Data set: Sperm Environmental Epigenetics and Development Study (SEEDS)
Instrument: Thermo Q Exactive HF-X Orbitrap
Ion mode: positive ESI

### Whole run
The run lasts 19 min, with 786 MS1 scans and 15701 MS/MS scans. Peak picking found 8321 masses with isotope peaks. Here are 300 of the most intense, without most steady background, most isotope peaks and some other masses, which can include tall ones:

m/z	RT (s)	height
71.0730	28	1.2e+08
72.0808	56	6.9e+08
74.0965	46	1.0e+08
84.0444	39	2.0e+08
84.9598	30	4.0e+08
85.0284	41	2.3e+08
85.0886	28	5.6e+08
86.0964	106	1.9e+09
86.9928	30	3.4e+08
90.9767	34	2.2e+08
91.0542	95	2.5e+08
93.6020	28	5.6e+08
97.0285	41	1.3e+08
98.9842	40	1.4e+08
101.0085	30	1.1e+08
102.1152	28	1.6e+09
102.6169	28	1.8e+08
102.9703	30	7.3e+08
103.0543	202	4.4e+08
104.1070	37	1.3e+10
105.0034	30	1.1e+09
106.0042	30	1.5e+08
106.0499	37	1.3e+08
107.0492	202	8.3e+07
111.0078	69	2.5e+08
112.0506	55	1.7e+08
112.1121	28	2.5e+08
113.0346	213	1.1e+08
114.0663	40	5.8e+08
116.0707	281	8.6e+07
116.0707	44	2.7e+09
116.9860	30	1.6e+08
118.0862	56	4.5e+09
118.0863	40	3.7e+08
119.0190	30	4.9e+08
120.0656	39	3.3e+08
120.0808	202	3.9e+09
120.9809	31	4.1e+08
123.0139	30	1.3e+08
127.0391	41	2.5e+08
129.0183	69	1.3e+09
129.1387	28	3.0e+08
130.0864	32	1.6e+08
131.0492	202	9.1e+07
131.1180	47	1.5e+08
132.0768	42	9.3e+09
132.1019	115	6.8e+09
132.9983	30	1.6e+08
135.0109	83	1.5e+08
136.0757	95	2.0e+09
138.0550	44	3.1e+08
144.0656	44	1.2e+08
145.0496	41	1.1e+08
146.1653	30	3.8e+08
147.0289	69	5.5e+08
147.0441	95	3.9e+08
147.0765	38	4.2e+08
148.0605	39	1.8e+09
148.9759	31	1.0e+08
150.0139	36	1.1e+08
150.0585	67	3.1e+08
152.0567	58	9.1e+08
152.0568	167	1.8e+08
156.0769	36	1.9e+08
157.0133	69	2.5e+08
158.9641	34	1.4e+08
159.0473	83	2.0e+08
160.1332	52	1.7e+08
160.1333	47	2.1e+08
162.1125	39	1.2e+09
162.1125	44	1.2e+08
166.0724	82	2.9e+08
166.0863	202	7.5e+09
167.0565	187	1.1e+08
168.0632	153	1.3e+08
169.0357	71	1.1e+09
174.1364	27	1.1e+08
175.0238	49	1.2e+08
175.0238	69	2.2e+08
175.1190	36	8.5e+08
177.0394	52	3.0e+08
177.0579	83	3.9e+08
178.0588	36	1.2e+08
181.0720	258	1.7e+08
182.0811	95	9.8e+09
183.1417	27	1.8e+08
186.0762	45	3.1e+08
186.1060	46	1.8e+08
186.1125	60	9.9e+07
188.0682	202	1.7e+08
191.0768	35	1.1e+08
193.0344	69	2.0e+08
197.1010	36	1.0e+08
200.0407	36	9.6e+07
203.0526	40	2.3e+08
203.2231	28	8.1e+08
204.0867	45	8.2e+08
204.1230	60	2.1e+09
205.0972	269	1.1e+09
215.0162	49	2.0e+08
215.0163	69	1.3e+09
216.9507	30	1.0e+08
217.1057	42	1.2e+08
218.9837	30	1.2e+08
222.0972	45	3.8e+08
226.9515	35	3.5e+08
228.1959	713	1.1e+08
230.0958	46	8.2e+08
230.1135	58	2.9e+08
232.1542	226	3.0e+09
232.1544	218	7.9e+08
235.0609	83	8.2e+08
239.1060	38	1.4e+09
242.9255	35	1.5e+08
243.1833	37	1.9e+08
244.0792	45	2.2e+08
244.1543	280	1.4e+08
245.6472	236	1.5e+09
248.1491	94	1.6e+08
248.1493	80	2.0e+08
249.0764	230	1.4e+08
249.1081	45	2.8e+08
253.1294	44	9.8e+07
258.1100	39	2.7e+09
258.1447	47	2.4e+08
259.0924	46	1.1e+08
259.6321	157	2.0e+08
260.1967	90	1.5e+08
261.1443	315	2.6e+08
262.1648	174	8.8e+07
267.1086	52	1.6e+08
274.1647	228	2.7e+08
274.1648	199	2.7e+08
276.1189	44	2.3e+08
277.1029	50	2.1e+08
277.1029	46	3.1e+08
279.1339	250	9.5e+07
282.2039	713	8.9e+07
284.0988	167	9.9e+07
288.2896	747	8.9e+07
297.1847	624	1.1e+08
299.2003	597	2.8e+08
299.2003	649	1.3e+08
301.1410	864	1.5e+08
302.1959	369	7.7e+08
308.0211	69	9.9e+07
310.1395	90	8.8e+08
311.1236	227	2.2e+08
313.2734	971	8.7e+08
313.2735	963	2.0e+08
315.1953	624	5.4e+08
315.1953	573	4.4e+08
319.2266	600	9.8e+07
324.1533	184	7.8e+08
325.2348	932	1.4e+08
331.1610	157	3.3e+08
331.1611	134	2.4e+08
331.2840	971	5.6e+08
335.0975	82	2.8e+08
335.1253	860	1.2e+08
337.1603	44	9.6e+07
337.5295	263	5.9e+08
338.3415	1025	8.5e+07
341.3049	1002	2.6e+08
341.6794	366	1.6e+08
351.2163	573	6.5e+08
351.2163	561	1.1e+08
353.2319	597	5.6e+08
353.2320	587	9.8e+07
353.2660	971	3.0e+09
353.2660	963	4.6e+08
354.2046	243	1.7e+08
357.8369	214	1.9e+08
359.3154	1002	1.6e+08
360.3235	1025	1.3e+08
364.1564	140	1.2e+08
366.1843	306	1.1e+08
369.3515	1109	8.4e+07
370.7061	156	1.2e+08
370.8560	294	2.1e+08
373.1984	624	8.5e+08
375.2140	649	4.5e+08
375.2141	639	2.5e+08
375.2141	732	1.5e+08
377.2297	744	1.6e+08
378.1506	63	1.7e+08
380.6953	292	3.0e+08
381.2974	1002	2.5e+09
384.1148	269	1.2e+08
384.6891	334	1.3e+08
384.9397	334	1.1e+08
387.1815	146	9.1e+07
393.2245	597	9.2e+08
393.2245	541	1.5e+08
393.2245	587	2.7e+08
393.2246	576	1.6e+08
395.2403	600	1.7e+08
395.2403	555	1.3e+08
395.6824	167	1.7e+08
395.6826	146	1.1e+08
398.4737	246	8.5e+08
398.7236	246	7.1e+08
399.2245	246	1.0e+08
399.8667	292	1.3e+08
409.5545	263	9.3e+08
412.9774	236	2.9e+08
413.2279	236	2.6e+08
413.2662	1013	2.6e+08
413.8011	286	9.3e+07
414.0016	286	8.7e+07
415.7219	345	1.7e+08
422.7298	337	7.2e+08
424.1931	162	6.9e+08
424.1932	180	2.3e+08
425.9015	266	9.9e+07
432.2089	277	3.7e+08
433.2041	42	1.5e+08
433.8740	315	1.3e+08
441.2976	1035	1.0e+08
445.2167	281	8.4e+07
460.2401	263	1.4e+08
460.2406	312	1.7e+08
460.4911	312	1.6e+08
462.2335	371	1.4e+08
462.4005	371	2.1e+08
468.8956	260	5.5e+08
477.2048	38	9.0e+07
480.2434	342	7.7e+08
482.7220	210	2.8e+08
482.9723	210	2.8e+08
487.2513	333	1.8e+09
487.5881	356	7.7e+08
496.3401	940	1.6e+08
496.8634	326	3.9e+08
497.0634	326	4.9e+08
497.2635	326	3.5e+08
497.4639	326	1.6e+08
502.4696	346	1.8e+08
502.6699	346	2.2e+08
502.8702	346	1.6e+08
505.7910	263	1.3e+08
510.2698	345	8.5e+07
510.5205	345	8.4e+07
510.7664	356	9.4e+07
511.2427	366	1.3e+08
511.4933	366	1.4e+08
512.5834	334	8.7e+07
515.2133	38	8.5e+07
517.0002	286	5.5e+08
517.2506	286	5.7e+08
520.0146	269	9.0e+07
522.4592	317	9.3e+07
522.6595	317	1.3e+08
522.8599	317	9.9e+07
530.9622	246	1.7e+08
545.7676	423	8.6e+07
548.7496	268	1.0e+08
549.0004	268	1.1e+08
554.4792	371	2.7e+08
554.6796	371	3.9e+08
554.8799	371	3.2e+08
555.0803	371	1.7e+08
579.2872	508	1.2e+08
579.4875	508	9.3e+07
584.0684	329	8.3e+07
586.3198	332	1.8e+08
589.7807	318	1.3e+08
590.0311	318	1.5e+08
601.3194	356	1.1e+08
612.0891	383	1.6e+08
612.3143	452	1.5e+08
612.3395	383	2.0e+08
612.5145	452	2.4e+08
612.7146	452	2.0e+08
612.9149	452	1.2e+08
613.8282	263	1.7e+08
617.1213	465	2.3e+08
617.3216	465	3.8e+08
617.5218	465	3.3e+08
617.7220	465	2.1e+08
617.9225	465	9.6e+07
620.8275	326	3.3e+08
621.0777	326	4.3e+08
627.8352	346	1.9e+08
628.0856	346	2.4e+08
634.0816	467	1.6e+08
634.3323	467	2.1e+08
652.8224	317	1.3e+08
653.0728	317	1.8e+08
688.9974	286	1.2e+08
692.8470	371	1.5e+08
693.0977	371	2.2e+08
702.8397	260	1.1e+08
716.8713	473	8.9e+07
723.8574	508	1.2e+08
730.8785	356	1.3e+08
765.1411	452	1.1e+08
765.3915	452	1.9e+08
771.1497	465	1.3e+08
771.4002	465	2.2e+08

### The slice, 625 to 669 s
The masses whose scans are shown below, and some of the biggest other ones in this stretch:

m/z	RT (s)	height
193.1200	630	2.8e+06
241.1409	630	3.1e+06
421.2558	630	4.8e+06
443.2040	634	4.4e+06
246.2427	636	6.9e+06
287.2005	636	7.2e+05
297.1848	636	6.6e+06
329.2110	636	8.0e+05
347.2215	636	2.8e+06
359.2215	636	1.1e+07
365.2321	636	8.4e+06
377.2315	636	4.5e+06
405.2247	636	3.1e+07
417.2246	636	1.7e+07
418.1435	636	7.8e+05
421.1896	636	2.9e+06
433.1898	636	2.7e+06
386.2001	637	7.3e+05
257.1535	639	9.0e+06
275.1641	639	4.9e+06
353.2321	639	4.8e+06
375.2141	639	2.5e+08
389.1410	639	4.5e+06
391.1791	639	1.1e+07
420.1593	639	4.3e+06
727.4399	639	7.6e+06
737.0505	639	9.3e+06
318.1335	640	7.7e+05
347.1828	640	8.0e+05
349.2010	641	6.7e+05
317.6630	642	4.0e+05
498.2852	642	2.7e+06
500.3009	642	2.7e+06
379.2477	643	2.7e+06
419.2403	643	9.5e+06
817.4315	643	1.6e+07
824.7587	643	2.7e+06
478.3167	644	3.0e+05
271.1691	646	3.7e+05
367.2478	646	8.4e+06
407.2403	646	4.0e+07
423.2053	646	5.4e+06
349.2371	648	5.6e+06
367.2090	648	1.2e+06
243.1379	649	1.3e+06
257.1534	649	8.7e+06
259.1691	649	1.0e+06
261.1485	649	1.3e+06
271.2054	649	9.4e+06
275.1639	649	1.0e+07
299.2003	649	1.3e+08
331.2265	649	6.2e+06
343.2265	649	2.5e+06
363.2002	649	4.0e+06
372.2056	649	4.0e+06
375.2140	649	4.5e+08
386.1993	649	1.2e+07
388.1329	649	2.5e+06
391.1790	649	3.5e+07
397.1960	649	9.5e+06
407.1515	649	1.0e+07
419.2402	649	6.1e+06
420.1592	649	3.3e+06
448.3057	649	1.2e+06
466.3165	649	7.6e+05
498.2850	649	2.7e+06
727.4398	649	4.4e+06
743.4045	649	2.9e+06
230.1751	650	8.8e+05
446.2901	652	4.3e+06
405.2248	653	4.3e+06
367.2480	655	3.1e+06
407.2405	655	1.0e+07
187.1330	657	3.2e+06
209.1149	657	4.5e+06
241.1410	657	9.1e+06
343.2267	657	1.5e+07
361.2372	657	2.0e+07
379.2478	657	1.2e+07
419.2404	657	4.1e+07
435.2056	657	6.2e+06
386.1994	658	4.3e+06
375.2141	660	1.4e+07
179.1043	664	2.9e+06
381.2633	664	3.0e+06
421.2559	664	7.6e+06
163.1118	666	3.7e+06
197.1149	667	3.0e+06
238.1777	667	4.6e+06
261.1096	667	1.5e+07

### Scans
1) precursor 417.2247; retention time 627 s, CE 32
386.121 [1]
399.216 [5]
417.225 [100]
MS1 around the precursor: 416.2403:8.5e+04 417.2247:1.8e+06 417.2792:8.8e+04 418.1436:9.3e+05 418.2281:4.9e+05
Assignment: Tentative composition C22H34NaO6+.

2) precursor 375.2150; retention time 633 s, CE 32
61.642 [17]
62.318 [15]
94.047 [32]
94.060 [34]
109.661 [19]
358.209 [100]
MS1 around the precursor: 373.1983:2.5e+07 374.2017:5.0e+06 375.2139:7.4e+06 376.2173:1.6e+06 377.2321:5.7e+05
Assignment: The ion is C20H32NaO5+. This scan alone may not settle the call.

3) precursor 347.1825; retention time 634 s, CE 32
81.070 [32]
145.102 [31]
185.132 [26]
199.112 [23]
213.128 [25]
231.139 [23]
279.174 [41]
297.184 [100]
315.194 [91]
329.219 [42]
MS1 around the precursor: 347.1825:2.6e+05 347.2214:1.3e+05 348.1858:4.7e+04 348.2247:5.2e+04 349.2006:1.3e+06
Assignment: Tentative composition C18H28NaO5+. This scan alone may not settle the call.
Ranked candidates for C18H28O5 [M+Na]+: 0.17 CCC1C(=O)CC(O)C1C=CC(O)CC=CCCCCC(=O)O; 0.03 CCC1C(O)CC(=O)C1C=CC(O)CC=CCCCCC(=O)O; 0.80 other
Assigned peaks: 81.070 C6H9+; 145.102 C11H13+; 185.132 C14H17+; 213.128 C15H17O+; 231.139 C15H19O2+

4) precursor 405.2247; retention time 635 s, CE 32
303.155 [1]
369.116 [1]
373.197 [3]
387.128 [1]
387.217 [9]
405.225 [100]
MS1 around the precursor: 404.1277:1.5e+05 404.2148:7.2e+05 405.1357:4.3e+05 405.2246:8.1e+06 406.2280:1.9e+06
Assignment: Tentative composition C21H34NaO6+. This scan alone may not settle the call.

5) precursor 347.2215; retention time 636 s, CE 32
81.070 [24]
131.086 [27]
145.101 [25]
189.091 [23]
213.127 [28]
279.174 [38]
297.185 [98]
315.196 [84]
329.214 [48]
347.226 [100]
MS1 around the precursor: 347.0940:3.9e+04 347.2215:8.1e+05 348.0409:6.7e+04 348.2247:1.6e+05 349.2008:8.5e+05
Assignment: Neutral losses: CH4O to 315.196. Low-mass fragments fit 145.101 C11H13+, 131.086 C10H11+, 81.070 C6H9+.

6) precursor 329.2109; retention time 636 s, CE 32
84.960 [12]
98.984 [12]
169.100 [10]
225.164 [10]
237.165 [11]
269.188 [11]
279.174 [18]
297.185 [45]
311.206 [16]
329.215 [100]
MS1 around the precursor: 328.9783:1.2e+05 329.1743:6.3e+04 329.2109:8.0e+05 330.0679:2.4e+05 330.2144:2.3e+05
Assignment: Neutral losses: CH4O to 297.185.

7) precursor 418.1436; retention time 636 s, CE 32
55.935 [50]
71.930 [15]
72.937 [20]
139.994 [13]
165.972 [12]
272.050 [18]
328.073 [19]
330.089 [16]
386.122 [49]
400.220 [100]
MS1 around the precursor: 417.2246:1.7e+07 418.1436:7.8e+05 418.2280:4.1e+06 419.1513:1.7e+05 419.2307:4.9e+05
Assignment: Likely iron adduct ion: FeC18H33NO4Cl+. This scan alone may not settle the call. The spectrum may be mixed.

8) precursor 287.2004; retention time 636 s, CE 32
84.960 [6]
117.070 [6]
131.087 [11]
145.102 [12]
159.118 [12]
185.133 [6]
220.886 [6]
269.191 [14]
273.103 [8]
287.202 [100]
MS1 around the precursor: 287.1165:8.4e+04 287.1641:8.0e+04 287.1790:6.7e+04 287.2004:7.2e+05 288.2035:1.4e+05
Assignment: The ion is C19H27O2+. This scan alone may not settle the call.
Assigned peaks: 117.070 C9H9+ loss of C10H18O2; 145.102 C11H13+ loss of C8H14O2; 185.133 C14H17+ loss of C5H10O2; 269.191 C19H25O+ loss of H2O; 287.202 C19H27O2+ (precursor)

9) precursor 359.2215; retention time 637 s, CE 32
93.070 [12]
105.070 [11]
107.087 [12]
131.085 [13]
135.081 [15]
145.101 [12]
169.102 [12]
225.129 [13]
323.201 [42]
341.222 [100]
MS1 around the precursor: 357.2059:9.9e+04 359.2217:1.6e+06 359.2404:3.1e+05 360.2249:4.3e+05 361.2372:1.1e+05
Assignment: The ion is C22H31O4+.
Assigned peaks: 93.070 C7H9+; 105.070 C8H9+; 107.087 C8H11+; 131.085 C10H11+; 135.081 C9H11O+; 145.101 C11H13+; 323.201 C22H27O2+ loss of 2 H2O

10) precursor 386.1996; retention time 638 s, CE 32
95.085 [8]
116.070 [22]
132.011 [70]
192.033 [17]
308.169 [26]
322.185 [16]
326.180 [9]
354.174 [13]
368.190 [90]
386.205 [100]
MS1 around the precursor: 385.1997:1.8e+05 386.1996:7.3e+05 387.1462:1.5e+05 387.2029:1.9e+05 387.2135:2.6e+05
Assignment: Tentative formulas, best first: C19H32NO5S+, score 0.79. If right, neutral C19H31NO5S, [M+H]+. Assuming C19H32NO5S+: assigned product ions: 368.190 C19H30NO4S+, 354.174 C18H28NO4S+, 322.185 C18H28NO2S+, 308.169 C17H26NO2S+, 192.033 C6H10NO4S+, 132.011 C4H6NO2S+, 116.070 C5H10NO2+, 95.085 C7H11+. Neutral losses: H2O to 368.190, CH4O to 354.174, CH2O2 + H2O to 322.185.

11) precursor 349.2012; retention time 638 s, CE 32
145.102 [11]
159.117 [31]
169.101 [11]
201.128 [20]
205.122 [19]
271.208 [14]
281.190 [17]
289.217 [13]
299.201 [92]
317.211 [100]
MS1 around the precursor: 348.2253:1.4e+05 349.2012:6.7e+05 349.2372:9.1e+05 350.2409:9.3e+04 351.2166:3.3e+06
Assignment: The ion is C20H29O5+. The spectrum may be mixed.

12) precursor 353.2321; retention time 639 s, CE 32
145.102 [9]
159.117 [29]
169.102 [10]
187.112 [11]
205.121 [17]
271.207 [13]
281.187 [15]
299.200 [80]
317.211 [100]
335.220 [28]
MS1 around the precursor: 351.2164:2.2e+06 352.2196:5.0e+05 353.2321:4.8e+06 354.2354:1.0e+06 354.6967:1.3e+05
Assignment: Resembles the [M+H]+ spectrum of 13,14-dihydro-15-keto Prostaglandin E1 (CCCCCC(=O)CCC1C(O)CC(=O)C1CCCCCCC(=O)O, m/z 355.2479); the precursor differs by -H2. 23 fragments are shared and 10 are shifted. So [M+H]+ of C20H32O5. Treat the relationship as a lead only.
Assigned peaks: 145.102 C11H13+; 159.117 C12H15+ loss of C8H18O5; 169.102 C13H13+; 187.112 C13H15O+; 271.207 C19H27O+; 299.200 C20H27O2+ loss of 3 H2O; 317.211 C20H29O3+ loss of 2 H2O

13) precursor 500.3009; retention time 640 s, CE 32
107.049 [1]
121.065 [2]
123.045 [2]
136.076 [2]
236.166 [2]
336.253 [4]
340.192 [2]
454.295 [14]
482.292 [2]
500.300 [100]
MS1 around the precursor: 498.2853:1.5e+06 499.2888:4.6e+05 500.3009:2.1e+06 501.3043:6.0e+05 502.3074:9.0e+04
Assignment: C29H42NO6+; most likely C29H41NO6 as [M+H]+. No structure assigned. Class: Carboxylic acids and derivatives.
Assigned peaks: 107.049 C7H7O+; 121.065 C8H9O+; 123.045 C7H7O2+; 136.076 C8H10NO+; 336.253 C20H34NO3+ loss of C9H8O3; 340.192 C21H26NO3+ loss of C8H16O3; 454.295 C28H40NO4+ loss of CH2O2; 482.292 C29H40NO5+ loss of H2O; 500.300 C29H42NO6+ (precursor)

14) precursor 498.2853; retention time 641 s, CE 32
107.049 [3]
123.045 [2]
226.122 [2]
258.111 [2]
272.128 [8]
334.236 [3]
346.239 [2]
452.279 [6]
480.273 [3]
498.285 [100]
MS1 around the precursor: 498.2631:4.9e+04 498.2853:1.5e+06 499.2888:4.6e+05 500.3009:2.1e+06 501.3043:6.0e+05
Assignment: The ion is C29H40NO6+.
Assigned peaks: 107.049 C7H7O+; 123.045 C7H7O2+; 226.122 C15H16NO+; 272.128 C16H18NO3+; 346.239 C21H32NO3+ loss of C8H8O3; 452.279 C28H38NO4+ loss of CH2O2; 480.273 C29H38NO5+ loss of H2O; 498.285 C29H40NO6+ (precursor)

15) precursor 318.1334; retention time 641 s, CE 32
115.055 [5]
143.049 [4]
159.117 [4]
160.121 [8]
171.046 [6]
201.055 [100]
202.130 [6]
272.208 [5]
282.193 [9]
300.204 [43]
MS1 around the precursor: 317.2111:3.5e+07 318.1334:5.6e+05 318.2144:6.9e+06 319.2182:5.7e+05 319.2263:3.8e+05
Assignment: The ion is C17H20NO5+.
Assigned peaks: 115.055 C9H7+; 143.049 C10H7O+ loss of C7H13NO4; 159.117 C12H15+ loss of C5H5NO5; 201.055 C12H9O3+ loss of C5H11NO2

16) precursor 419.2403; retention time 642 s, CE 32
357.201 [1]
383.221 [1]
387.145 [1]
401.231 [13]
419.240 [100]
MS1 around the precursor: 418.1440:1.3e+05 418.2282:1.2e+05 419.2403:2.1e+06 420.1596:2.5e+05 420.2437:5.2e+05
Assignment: C22H36NaO6+; most likely C22H36O6 as [M+Na]+. No structure assigned. Class: Fatty Acyls.
Ranked candidates for C22H36O6 [M+Na]+: 0.05 CC(O)CCC(C)(C)C(O)C=CC1C(O)CC(=O)C1CC=CCCCC(=O)O; 0.05 CCCCCC1(C=CC2C(O)CC(O)C2CC=CCCCC(=O)O)OCCO1; 0.04 16,16-dimethyl-6-keto Prostaglandin E1, CCCCC(C)(C)C(O)C=CC1C(O)CC(=O)C1CC(=O)CCCCC(=O)O; 0.03 COCCCCC(C)C(O)C=CC1C(O)CC(=O)C1CC=CCCCC(=O)O; 0.83 other
Assigned peaks: 401.231 C22H34NaO5+ loss of H2O; 419.240 C22H36NaO6+ (precursor)

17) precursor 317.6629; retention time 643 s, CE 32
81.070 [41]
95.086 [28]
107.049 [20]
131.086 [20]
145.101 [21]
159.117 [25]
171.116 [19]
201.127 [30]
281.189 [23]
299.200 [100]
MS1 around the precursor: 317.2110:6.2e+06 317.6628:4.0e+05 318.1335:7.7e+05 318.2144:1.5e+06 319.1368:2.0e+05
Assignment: Low-mass fragments fit 107.049 C7H7O+, 95.086 C7H11+, 81.070 C6H9+. The spectrum may be mixed.

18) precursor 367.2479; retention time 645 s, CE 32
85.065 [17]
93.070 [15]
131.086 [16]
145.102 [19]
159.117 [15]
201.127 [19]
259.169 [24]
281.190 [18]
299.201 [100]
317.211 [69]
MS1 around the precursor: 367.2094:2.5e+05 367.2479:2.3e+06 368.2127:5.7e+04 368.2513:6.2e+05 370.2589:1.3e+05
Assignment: The ion is C21H35O5+.
Assigned peaks: 85.065 C5H9O+; 93.070 C7H9+; 131.086 C10H11+; 145.102 C11H13+; 159.117 C12H15+; 201.127 C14H17O+; 281.190 C20H25O+; 299.201 C20H27O2+; 317.211 C20H29O3+

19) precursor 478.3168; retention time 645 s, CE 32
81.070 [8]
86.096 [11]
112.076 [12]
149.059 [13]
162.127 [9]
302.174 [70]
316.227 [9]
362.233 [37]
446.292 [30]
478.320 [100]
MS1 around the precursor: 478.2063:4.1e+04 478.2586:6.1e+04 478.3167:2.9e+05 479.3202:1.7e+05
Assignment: Tentative formulas, best first: C27H44NO6+, score 0.85. Assuming C27H44NO6+: assigned ions: 446.292 C26H40NO5+, 362.233 C21H32NO4+, 316.227 C20H30NO2+, 302.174 C18H24NO3+, 162.127 C11H16N+, 149.059 C9H9O2+, 112.076 C6H10NO+, 86.096 C5H12N+, 81.070 C6H9+. Neutral losses: CH4O to 446.292.

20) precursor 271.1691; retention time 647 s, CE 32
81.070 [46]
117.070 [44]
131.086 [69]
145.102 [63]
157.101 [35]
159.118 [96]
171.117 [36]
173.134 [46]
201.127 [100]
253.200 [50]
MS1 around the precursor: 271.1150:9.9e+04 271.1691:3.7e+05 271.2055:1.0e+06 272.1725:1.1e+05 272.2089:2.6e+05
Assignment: The ion is C18H23O2+.
Assigned peaks: 81.070 C6H9+ loss of C12H14O2; 117.070 C9H9+ loss of C9H14O2; 131.086 C10H11+ loss of C8H12O2; 145.102 C11H13+ loss of C7H10O2; 157.101 C12H13+ loss of C6H10O2; 159.118 C12H15+ loss of C6H8O2; 171.117 C13H15+ loss of C5H8O2; 201.127 C14H17O+ loss of C4H6O

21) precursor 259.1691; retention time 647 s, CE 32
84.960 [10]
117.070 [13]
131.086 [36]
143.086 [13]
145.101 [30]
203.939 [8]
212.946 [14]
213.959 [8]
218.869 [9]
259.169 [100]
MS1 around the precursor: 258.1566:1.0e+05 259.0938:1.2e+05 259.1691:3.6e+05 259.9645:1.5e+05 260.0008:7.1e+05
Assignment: Tentative composition C17H23O2+.
Assigned peaks: 117.070 C9H9+ loss of C8H14O2; 131.086 C10H11+ loss of C7H12O2; 143.086 C11H11+ loss of C6H12O2; 145.101 C11H13+ loss of C6H10O2; 259.169 C17H23O2+ (precursor)

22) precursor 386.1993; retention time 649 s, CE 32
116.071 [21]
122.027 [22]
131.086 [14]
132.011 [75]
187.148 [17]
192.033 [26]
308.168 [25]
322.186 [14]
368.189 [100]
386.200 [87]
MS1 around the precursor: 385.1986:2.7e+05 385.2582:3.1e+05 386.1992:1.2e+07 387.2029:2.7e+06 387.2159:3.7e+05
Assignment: Tentative composition C19H32NO5S+.
Assigned peaks: 116.071 C5H10NO2+; 122.027 C3H8NO2S+; 131.086 C10H11+; 132.011 C4H6NO2S+; 187.148 C14H19+ loss of C5H13NO5S; 192.033 C6H10NO4S+ loss of C13H22O; 308.168 C17H26NO2S+ loss of C2H6O3; 368.189 C19H30NO4S+ loss of H2O; 386.200 C19H32NO5S+ (precursor)

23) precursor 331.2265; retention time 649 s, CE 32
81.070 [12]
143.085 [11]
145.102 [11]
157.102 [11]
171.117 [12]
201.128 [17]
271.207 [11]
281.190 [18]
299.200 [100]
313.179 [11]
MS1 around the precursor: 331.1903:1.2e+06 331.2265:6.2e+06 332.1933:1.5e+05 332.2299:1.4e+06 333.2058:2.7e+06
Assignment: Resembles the [M+H]+ spectrum of a known compound (CCCCC=CC=CC1=C(C=CCCCCC(=O)O)CCC1=O, m/z 317.2111); the precursor differs by +CH2. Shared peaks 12, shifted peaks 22. So [M+H]+ of C21H30O3. The scaffold is a hypothesis.
Assigned peaks: 81.070 C6H9+; 143.085 C11H11+ loss of C10H20O3; 145.102 C11H13+ loss of C10H18O3; 157.102 C12H13+ loss of C9H18O3; 171.117 C13H15+ loss of C8H16O3; 201.128 C14H17O+ loss of C7H14O2; 281.190 C20H25O+; 299.200 C20H27O2+ loss of CH4O

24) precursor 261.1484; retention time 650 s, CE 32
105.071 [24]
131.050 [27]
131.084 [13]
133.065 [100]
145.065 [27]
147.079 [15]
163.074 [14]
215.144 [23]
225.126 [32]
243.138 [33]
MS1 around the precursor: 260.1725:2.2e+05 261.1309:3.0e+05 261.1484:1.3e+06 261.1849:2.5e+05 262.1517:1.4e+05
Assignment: The ion is C16H21O3+.
Assigned peaks: 105.071 C8H9+ loss of C8H12O3; 131.050 C9H7O+ loss of C7H14O2; 133.065 C9H9O+ loss of C7H12O2; 145.065 C10H9O+ loss of C6H12O2; 215.144 C15H19O+ loss of CH2O2; 243.138 C16H19O2+ loss of H2O

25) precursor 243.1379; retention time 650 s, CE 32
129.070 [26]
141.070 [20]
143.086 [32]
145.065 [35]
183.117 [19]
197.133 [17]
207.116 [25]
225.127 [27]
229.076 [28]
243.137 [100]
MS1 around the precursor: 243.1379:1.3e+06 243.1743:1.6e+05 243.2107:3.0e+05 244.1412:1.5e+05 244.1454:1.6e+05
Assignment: Elutes with scan 24, which has this ion among its fragments, so it may be a piece formed before the scan. Without that clue: Neutral losses: H2O to 225.127, 2 H2O to 207.116, CH2O2 to 197.133, C2H4O2 to 183.117. Low-mass fragments fit 143.086 C11H11+, 141.070 C11H9+, 129.070 C10H9+.

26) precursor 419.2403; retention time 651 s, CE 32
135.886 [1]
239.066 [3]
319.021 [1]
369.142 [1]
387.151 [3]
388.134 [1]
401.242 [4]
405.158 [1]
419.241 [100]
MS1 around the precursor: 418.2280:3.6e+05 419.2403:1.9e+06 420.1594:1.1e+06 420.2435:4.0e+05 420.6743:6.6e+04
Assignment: Tentative composition C22H36NaO6+. This scan alone may not settle the call.

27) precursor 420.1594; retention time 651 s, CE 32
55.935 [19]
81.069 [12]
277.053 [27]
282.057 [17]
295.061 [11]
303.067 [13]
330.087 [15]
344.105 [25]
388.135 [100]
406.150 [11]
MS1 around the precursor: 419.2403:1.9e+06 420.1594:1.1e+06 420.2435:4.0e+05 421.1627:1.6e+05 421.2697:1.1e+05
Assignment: Likely iron adduct ion: FeC18H35NO4Cl+.

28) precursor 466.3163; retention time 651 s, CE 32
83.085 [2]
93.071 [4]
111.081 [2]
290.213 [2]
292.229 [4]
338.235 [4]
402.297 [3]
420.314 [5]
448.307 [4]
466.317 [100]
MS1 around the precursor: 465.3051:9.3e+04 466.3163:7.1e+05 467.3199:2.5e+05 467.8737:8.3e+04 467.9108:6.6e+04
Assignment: The ion is C26H44NO6+.
Assigned peaks: 83.085 C6H11+; 93.071 C7H9+; 111.081 C7H11O+; 448.307 C26H42NO5+ loss of H2O; 466.317 C26H44NO6+ (precursor)

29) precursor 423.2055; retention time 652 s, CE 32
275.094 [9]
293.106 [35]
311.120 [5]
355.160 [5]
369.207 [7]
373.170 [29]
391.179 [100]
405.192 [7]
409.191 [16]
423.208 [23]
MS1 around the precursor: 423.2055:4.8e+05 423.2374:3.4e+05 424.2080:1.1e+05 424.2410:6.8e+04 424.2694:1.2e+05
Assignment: Tentative formulas, best first: C20H31N4O4S+, score 0.11. Neutral losses: CH4O to 391.179.

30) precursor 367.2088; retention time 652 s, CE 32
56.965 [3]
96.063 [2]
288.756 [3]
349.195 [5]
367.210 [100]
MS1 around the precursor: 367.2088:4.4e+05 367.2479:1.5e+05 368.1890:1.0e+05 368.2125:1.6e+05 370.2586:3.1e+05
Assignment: Tentative composition C18H32NaO6+. This scan alone may not settle the call.

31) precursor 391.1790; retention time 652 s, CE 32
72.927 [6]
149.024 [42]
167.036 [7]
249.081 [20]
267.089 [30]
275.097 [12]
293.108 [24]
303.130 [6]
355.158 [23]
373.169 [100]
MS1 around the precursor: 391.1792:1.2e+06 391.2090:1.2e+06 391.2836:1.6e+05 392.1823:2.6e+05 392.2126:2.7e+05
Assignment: Neutral losses: H2O to 373.169. The spectrum may be mixed.

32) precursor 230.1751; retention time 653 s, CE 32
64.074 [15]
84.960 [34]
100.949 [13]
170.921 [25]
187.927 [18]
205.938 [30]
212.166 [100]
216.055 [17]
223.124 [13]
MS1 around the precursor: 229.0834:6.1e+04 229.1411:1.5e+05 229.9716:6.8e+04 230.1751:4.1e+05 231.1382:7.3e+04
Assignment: Tentative composition C12H24NO3+. Some main peaks are unassigned, so the spectrum may be mixed.

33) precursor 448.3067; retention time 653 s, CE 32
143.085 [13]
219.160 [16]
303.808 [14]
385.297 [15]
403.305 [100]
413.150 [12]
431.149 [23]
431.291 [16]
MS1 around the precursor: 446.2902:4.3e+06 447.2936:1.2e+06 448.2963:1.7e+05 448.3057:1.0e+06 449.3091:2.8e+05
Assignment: Comes out with scan 28, whose fragments include this mass, so it may be a piece broken off in the ion source. Going by this scan only: Tentative composition C26H42NO5+. This ion alone may not settle the call.

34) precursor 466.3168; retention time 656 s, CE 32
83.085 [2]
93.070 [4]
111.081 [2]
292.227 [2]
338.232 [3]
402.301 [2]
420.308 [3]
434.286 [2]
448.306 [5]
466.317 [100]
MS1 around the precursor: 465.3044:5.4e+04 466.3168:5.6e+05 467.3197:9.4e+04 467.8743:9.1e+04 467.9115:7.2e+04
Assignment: The ion is C26H44NO6+.
Assigned peaks: 83.085 C6H11+; 93.070 C7H9+; 111.081 C7H11O+; 292.227 C18H30NO2+ loss of C8H14O4; 338.232 C19H32NO4+ loss of C7H12O2; 402.301 C25H40NO3+ loss of CH2O2 + H2O; 448.306 C26H42NO5+ loss of H2O; 466.317 C26H44NO6+ (precursor)

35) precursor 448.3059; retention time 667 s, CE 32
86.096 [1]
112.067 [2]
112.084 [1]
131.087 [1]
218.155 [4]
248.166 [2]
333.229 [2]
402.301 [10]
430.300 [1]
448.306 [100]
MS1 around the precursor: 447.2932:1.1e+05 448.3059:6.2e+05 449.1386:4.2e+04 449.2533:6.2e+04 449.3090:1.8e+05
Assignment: This mass peaks at the same time as that of scan 28, which has this ion among its fragments, so it may be a piece formed before the scan. Going by this scan only: The ion is C26H42NO5+.
Assigned peaks: 86.096 C5H12N+; 218.155 C14H20NO+; 333.229 C20H31NO3+•; 402.301 C25H40NO3+ loss of CH2O2; 448.306 C26H42NO5+ (precursor)

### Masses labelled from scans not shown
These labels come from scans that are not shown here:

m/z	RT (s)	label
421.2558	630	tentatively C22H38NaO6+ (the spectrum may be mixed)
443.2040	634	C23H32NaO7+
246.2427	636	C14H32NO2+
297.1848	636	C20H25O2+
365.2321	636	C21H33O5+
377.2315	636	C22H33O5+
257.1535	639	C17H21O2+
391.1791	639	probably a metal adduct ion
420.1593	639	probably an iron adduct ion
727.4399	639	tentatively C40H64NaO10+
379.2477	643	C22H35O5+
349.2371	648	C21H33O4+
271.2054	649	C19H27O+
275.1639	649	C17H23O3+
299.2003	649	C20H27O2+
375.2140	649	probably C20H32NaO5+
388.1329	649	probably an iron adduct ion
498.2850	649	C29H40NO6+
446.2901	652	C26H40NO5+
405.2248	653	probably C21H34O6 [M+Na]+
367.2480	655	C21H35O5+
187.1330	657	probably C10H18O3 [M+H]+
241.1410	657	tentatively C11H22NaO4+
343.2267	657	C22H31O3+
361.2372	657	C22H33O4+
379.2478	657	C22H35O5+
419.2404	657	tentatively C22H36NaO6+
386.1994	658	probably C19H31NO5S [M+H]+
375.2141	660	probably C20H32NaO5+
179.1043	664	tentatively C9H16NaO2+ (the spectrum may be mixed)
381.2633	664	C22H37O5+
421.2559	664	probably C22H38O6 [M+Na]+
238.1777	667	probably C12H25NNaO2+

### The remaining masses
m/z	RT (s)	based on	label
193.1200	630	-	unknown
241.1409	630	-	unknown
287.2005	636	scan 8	probably C19H27O2+
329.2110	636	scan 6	unknown
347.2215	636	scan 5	unknown
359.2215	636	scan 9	C22H31O4+
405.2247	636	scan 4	tentatively C21H34NaO6+
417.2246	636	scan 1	tentatively C22H34NaO6+
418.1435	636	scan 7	probably an iron adduct ion
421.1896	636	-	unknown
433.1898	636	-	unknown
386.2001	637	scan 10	unknown
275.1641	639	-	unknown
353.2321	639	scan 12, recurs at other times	probably C20H32O5 [M+H]+ (perhaps background, or a peak's tail)
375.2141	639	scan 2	probably C20H32NaO5+
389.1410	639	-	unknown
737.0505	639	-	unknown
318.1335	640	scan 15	C17H20NO5+
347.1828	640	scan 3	tentatively C18H28NaO5+
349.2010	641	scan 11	probably C20H29O5+ (the spectrum may be mixed)
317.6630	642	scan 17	unknown
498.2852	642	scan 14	C29H40NO6+
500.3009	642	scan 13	probably C29H41NO6 [M+H]+
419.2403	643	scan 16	probably C22H36O6 [M+Na]+
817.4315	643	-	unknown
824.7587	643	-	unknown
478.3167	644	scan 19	unknown
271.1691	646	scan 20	C18H23O2+
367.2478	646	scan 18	C21H35O5+
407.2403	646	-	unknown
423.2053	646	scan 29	unknown
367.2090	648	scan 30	tentatively C18H32NaO6+
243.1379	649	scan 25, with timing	probably an in-source fragment of the molecule that gives 261.1485 (C16H21O3+)
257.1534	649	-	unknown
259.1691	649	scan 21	tentatively C17H23O2+
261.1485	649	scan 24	C16H21O3+
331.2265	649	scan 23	probably C21H30O3 [M+H]+
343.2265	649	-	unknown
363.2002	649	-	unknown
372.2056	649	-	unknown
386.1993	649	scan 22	tentatively C19H32NO5S+
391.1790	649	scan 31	unknown
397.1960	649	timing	probably [M+2Na-H]+ of the molecule that gives 375.2140 (C20H32O5)
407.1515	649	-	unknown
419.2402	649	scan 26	tentatively C22H36NaO6+
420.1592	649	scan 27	probably an iron adduct ion
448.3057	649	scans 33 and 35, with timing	C26H42NO5+, probably an in-source fragment of the molecule that gives 466.3165 (C26H44NO6+)
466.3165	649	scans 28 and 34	C26H44NO6+
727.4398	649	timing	probably [2M+Na]+ of the molecule that gives 375.2140 (C20H32O5)
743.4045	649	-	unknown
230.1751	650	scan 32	tentatively C12H24NO3+ (the spectrum may be mixed)
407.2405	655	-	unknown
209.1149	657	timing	probably [M+Na]+ of the molecule that gives 187.1330 (C10H18O3)
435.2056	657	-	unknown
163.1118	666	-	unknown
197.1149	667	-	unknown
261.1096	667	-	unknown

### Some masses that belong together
- At 649 s, 3 masses probably come from one molecule, C20H32O5: 375.2140 [M+Na]+, 397.1960 [M+2Na-H]+ and 727.4398 [2M+Na]+.
- At 657 s, 2 masses probably come from one molecule, C10H18O3: 187.1330 [M+H]+ and 209.1149 [M+Na]+.